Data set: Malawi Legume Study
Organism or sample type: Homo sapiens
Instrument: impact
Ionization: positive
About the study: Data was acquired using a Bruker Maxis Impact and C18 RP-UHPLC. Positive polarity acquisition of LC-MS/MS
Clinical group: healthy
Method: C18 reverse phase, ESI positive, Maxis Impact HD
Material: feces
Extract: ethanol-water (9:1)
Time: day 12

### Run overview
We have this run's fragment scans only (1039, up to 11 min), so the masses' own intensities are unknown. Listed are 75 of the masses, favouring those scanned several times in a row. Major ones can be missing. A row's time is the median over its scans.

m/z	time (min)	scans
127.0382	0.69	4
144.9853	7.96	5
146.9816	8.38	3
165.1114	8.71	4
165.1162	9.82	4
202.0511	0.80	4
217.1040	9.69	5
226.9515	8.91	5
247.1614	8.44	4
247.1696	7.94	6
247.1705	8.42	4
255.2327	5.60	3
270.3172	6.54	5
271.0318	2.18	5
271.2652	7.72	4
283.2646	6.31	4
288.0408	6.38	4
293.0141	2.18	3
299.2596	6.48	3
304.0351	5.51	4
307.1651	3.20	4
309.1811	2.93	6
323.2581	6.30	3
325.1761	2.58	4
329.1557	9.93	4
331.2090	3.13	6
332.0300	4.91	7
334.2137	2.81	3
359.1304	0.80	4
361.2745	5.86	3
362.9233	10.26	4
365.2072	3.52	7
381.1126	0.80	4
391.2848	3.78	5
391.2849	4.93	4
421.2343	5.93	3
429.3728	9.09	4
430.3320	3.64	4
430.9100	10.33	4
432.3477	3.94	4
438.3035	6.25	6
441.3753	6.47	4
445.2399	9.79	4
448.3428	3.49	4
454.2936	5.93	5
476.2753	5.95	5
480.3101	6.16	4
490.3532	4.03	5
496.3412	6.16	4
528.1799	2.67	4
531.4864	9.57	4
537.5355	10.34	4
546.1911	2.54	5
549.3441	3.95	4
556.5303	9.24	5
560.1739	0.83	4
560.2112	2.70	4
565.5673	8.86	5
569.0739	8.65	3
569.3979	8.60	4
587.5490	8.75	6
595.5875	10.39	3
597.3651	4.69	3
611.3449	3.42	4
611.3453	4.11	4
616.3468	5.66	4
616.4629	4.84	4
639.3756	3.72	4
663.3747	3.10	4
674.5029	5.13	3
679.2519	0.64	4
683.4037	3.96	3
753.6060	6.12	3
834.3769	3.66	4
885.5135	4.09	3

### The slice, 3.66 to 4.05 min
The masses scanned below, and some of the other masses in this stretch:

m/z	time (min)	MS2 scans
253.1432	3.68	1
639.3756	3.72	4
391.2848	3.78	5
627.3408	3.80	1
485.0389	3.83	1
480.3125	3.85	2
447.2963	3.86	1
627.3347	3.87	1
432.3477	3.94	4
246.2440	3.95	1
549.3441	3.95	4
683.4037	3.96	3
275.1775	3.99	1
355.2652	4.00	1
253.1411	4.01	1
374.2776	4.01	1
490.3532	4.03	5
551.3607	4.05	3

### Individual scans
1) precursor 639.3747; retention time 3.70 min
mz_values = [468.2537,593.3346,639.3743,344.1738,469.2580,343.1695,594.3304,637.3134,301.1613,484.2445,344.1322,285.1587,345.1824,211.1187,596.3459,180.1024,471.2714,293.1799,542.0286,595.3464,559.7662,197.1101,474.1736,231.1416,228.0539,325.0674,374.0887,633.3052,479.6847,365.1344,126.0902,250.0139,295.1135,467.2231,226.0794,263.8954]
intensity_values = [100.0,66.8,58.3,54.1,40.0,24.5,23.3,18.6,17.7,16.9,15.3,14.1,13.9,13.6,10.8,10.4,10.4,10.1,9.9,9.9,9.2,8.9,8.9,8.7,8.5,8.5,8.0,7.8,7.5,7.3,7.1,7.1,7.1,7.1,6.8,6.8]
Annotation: Likely formula C35H50N4O7 ([M+H]+, ion C35H51N4O7+). Confidence 0.87. Class: Tetrapyrroles and derivatives. A better scan would help confirm this.
Peak formulas, by exact mass:
- 639.3743 = C35H51N4O7+ precursor
- 595.3464 = C33H47N4O6+ (C2H4O lost)
- 593.3346 = C33H45N4O6+ (C2H6O lost)
- 484.2445 = C26H34N3O6+
- 471.2714 = C28H39O6+
- 365.1344 = C17H21N2O7+
- 343.1695 = C24H23O2+
- 301.1613 = C22H21O+
- 295.1135 = C22H15O+
- 293.1799 = C11H25N4O5+
- 285.1587 = C17H21N2O2+
- 180.1024 = C10H14NO2+

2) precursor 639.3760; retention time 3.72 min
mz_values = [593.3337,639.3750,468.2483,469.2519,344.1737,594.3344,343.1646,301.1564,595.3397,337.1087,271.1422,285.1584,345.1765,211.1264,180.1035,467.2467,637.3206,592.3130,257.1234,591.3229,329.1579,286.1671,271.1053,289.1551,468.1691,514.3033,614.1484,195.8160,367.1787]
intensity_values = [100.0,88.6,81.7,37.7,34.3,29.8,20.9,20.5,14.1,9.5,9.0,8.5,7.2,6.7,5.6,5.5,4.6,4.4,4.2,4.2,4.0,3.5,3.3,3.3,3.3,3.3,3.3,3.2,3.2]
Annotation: Likely formula C35H50N4O7 ([M+H]+, ion C35H51N4O7+). Confidence 0.90. Class: Tetrapyrroles and derivatives.
Peak formulas, by exact mass:
- 639.3750 = C35H51N4O7+ precursor
- 593.3337 = C33H45N4O6+ (C2H6O lost)
- 468.2483 = C26H34N3O5+
- 343.1646 = C19H23N2O4+
- 285.1584 = C17H21N2O2+
- 257.1234 = C10H17N4O4+
- 180.1035 = C10H14NO2+

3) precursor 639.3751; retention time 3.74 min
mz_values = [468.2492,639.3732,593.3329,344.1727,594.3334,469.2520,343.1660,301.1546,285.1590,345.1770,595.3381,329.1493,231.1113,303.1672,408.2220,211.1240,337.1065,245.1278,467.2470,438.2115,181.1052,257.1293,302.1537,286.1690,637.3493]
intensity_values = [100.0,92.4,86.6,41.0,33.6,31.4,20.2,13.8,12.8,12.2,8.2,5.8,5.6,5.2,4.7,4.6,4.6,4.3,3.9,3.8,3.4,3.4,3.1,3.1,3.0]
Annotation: Likely formula C35H50N4O7 ([M+H]+, ion C35H51N4O7+). Confidence 0.91.
Peak formulas, by exact mass:
- 639.3732 = C35H51N4O7+ precursor
- 593.3329 = C33H45N4O6+ (C2H6O lost)
- 468.2492 = C26H34N3O5+
- 343.1660 = C19H23N2O4+
- 329.1493 = C18H21N2O4+
- 303.1672 = C12H23N4O5+
- 301.1546 = C17H21N2O3+
- 285.1590 = C17H21N2O2+
- 245.1278 = C14H17N2O2+
- 231.1113 = C13H15N2O2+
- 211.1240 = C14H15N2+

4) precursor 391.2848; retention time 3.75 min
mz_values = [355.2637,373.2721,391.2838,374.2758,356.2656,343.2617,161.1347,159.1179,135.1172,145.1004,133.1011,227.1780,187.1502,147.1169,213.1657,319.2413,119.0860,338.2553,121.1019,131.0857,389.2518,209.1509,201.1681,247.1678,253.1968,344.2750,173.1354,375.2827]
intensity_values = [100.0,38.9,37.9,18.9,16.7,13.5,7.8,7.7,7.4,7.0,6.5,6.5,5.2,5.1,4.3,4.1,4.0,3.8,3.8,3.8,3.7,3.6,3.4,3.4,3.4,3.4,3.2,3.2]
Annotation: The ion is C24H39O4+. Confidence 1.00. Class: Steroids and steroid derivatives.
Peak formulas, by exact mass:
- 391.2838 = C24H39O4+ precursor
- 373.2721 = C24H37O3+ (H2O lost)
- 355.2637 = C24H35O2+ (2 H2O lost)
- 343.2617 = C23H35O2+ (CH4O2 lost)
- 319.2413 = C24H31+
- 227.1780 = C17H23+
- 159.1179 = C12H15+
- 147.1169 = C11H15+
- 145.1004 = C11H13+
- 135.1172 = C10H15+
- 133.1011 = C10H13+
- 119.0860 = C9H11+

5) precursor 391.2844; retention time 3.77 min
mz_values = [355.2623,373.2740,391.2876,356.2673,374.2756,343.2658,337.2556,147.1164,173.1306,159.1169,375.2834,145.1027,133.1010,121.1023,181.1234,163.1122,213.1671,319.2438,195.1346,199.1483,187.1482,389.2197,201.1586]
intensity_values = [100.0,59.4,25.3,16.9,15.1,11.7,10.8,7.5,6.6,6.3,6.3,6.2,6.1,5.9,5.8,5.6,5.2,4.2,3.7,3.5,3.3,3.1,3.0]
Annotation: The ion is C24H39O4+. Confidence 1.00. Class: Steroids and steroid derivatives.
Peak formulas, by exact mass:
- 391.2876 = C24H39O4+ precursor
- 373.2740 = C24H37O3+ (H2O lost)
- 355.2623 = C24H35O2+ (2 H2O lost)
- 343.2658 = C23H35O2+ (CH4O2 lost)
- 319.2438 = C24H31+
- 181.1234 = C11H17O2+
- 163.1122 = C11H15O+
- 159.1169 = C12H15+
- 147.1164 = C11H15+
- 133.1010 = C10H13+
- 121.1023 = C9H13+
Chance of each structure:
- 0.06 3beta-Hydroxy-11-oxo-5beta-cholan-24-oic Acid, CC(CCC(=O)O)C1CCC2C3CCC4CC(O)CCC4(C)C3C(=O)CC12C as [M+H]+
- 0.04 cholic acid, CC(CCC(=O)O)C1CCC2C3C(O)CC4CC(O)CCC4(C)C3CC(O)C12C as [M+H-H2O]+
- 0.04 3a,7k-chenodeoxy-cholic-acid, CC(CCC(=O)O)C1CCC2C3C(=O)CC4CC(O)CCC4(C)C3CCC12C as [M+H]+
- 0.86 not listed

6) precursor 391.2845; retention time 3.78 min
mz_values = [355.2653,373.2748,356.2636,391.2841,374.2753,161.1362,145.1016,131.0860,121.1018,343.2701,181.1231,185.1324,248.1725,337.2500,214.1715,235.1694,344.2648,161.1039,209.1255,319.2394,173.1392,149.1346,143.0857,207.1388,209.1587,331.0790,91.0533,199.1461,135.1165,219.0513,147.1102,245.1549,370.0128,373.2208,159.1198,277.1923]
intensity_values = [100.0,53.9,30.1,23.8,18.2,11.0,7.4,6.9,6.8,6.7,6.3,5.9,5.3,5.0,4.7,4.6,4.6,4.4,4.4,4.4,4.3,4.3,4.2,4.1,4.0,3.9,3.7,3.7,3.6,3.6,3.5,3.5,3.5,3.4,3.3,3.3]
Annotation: Likely cholic acid, CC(CCC(=O)O)C1CCC2C3C(O)CC4CC(O)CCC4(C)C3CC(O)C12C or a close isomer (C24H40O5, [M+H-H2O]+). Confidence 0.72. Class: Steroids and steroid derivatives.
Peak formulas, by exact mass:
- 391.2841 = C24H39O4+ precursor
- 373.2748 = C24H37O3+ (H2O lost)
- 355.2653 = C24H35O2+ (2 H2O lost)
- 337.2500 = C24H33O+ (3 H2O lost)
- 235.1694 = C15H23O2+
- 207.1388 = C13H19O2+
- 185.1324 = C14H17+
- 181.1231 = C11H17O2+
- 145.1016 = C11H13+
- 143.0857 = C11H11+
- 131.0860 = C10H11+
- 121.1018 = C9H13+
Chance of each structure:
- 0.34 cholic acid, CC(CCC(=O)O)C1CCC2C3C(O)CC4CC(O)CCC4(C)C3CC(O)C12C as [M+H-H2O]+
- 0.04 CC(CCC(=O)O)C1CCC2C3CCC4CC(O)CCC4(C)C34OC4CC12C as [M+H]+
- 0.04 3beta-Hydroxy-11-oxo-5beta-cholan-24-oic Acid, CC(CCC(=O)O)C1CCC2C3CCC4CC(O)CCC4(C)C3C(=O)CC12C as [M+H]+
- 0.04 CC(CCC(=O)O)C1CCC2C3C(O)CC4CC(O)CCC4(C)C3C(O)CC12C as [M+H-H2O]+
- 0.04 3alpha,12alpha,15alpha-Trihydroxy-5beta-cholan-24-oic Acid, CC(CCC(=O)O)C1CC(O)C2C3CCC4CC(O)CCC4(C)C3CC(O)C12C as [M+H-H2O]+
- 0.50 not listed

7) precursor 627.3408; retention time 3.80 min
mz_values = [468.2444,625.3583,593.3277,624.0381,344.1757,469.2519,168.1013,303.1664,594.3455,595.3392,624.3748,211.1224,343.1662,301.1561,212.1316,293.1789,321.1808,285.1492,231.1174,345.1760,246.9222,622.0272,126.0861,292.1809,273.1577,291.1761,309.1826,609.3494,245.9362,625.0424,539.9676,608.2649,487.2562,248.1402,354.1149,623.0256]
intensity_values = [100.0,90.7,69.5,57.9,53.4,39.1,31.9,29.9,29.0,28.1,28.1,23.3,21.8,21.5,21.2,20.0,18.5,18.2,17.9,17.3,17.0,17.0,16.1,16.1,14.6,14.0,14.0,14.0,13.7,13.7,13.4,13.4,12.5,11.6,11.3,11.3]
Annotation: Best ion formula, uncertain: C33H47N4O8+. This spectrum alone may not be enough to confirm it. Confidence 0.53.
Peak formulas, by exact mass:
- 345.1760 = C14H25N4O6+
- 344.1757 = C22H22N3O+
- 343.1662 = C19H23N2O4+
- 321.1808 = C17H25N2O4+
- 303.1664 = C12H23N4O5+
- 301.1561 = C17H21N2O3+
- 292.1809 = C19H22N3+
- 291.1761 = C21H23O+
- 285.1492 = C18H21O3+
- 248.1402 = C13H18N3O2+
- 231.1174 = C18H15+
- 211.1224 = C14H15N2+
- 168.1013 = C9H14NO2+

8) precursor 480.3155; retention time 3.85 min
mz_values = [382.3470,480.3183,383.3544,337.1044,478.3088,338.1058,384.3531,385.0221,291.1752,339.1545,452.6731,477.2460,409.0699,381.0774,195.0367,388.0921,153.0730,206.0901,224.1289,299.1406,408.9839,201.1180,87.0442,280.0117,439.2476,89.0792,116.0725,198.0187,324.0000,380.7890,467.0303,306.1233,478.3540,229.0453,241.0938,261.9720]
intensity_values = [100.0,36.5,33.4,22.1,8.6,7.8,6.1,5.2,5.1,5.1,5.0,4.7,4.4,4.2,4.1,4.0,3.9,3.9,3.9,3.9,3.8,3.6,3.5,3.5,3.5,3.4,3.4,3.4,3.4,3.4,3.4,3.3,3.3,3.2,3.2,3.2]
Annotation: Likely formula C27H45NO4S ([M+H]+, ion C27H46NO4S+). Confidence 0.72. Class: Steroids and steroid derivatives. A better scan would help confirm this.
Peak formulas, by exact mass:
- 480.3183 = C27H46NO4S+ precursor
- 382.3470 = C27H44N+ (H2O4S lost)

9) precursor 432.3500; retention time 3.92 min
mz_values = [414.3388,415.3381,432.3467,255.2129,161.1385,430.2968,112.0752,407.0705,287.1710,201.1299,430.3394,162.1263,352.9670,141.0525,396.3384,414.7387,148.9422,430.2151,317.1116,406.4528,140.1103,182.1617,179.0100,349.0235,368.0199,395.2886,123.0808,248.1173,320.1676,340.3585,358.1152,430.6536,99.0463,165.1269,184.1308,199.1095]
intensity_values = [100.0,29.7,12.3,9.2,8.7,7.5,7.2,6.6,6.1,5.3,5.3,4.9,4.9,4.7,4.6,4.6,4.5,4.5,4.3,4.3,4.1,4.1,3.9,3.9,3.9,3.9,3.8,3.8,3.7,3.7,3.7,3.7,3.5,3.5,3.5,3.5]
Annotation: The ion is C27H46NO3+. A better scan would help confirm this. Confidence 0.98.
Peak formulas, by exact mass:
- 432.3467 = C27H46NO3+ precursor
- 414.3388 = C27H44NO2+ (H2O lost)
- 255.2129 = C19H27+
- 112.0752 = C6H10NO+

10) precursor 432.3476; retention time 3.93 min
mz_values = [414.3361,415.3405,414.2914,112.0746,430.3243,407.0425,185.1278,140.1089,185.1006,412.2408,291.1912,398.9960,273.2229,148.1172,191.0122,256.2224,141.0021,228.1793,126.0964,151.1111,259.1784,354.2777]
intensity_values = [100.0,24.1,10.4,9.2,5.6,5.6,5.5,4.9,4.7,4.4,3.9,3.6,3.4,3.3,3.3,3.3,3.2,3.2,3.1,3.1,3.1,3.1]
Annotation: The ion is C27H46NO3+. Confidence 0.96.
Peak formulas, by exact mass:
- 414.3361 = C27H44NO2+ (H2O lost)
- 112.0746 = C6H10NO+

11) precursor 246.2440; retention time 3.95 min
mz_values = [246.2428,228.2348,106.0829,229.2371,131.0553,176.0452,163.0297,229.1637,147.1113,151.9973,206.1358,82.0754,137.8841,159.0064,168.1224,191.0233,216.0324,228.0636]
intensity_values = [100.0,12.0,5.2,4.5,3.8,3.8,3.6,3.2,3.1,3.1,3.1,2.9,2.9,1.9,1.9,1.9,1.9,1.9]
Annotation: Best ion formula, uncertain: C14H32NO2+.

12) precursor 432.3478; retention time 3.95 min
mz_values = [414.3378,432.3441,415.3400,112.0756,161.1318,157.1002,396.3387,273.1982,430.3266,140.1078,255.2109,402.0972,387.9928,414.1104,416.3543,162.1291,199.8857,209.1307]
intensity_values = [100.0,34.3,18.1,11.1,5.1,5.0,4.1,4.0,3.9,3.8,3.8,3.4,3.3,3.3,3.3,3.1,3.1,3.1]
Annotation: The ion is C27H46NO3+. Confidence 1.00.
Peak formulas, by exact mass:
- 432.3441 = C27H46NO3+ precursor
- 414.3378 = C27H44NO2+ (H2O lost)
- 161.1318 = C12H17+
- 157.1002 = C12H13+
- 112.0756 = C6H10NO+

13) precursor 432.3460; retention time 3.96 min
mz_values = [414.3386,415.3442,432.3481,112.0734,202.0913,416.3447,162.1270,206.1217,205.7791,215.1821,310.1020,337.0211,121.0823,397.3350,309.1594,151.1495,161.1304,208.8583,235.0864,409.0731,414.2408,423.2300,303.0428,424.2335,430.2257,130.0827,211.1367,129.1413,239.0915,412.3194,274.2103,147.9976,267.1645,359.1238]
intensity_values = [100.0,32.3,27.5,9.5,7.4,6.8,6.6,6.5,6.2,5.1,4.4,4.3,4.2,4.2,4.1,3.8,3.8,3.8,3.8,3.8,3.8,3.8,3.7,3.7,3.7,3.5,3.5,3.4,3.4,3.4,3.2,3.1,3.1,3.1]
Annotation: Best ion formula, uncertain: C27H46NO3+. Confidence 0.68.
Peak formulas, by exact mass:
- 432.3481 = C27H46NO3+ precursor
- 414.3386 = C27H44NO2+ (H2O lost)
- 162.1270 = C11H16N+

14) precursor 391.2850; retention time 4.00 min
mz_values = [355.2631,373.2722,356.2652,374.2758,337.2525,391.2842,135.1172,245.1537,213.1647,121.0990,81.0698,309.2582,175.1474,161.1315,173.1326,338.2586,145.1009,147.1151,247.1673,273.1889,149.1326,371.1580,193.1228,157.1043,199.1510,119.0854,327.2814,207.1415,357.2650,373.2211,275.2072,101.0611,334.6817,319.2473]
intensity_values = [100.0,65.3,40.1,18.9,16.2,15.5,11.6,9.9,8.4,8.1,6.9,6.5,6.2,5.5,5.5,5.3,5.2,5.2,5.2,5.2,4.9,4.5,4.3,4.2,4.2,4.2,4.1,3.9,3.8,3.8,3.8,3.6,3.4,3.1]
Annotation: The ion is C24H39O4+. Confidence 1.00. Class: Steroids and steroid derivatives.
Peak formulas, by exact mass:
- 391.2842 = C24H39O4+ precursor
- 373.2722 = C24H37O3+ (H2O lost)
- 355.2631 = C24H35O2+ (2 H2O lost)
- 337.2525 = C24H33O+ (3 H2O lost)
- 309.2582 = C23H33+
- 245.1537 = C16H21O2+
- 213.1647 = C16H21+
- 193.1228 = C12H17O2+
- 175.1474 = C13H19+
- 173.1326 = C13H17+
- 161.1315 = C12H17+
- 149.1326 = C11H17+
- 145.1009 = C11H13+
- 135.1172 = C10H15+
- 119.0854 = C9H11+
- 81.0698 = C6H9+
Chance of each structure:
- 0.06 3beta-Hydroxy-11-oxo-5beta-cholan-24-oic Acid, CC(CCC(=O)O)C1CCC2C3CCC4CC(O)CCC4(C)C3C(=O)CC12C as [M+H]+
- 0.04 cholic acid, CC(CCC(=O)O)C1CCC2C3C(O)CC4CC(O)CCC4(C)C3CC(O)C12C as [M+H-H2O]+
- 0.04 3a,7k-chenodeoxy-cholic-acid, CC(CCC(=O)O)C1CCC2C3C(=O)CC4CC(O)CCC4(C)C3CCC12C as [M+H]+
- 0.86 not listed

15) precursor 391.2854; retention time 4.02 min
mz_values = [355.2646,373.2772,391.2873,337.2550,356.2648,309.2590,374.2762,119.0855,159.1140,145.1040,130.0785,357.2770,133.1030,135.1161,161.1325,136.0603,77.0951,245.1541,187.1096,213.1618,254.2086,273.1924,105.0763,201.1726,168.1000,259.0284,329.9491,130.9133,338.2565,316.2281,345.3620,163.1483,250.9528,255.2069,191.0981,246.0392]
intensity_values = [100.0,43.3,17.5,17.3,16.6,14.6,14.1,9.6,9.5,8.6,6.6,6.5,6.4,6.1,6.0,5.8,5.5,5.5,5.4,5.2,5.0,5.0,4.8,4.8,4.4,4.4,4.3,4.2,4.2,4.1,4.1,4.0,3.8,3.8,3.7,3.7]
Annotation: The ion is C24H39O4+. Confidence 1.00. Class: Steroids and steroid derivatives.
Peak formulas, by exact mass:
- 391.2873 = C24H39O4+ precursor
- 355.2646 = C24H35O2+ (2 H2O lost)
- 337.2550 = C24H33O+ (3 H2O lost)
- 309.2590 = C23H33+
- 245.1541 = C16H21O2+
- 161.1325 = C12H17+
- 135.1161 = C10H15+
- 119.0855 = C9H11+

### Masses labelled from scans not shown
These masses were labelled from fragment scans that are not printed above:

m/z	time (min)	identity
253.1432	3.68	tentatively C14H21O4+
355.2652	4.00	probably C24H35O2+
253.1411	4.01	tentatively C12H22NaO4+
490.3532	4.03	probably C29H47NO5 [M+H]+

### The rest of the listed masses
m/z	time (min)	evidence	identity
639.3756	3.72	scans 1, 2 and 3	probably C35H50N4O7 [M+H]+
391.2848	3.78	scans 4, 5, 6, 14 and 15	likely cholic acid or an isomer, C24H40O5 [M+H-H2O]+
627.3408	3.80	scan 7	tentatively C33H47N4O8+
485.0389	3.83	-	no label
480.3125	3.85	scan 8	probably C27H45NO4S [M+H]+
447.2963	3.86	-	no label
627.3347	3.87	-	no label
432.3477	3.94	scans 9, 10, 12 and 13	probably C27H46NO3+
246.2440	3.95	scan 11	tentatively C14H32NO2+
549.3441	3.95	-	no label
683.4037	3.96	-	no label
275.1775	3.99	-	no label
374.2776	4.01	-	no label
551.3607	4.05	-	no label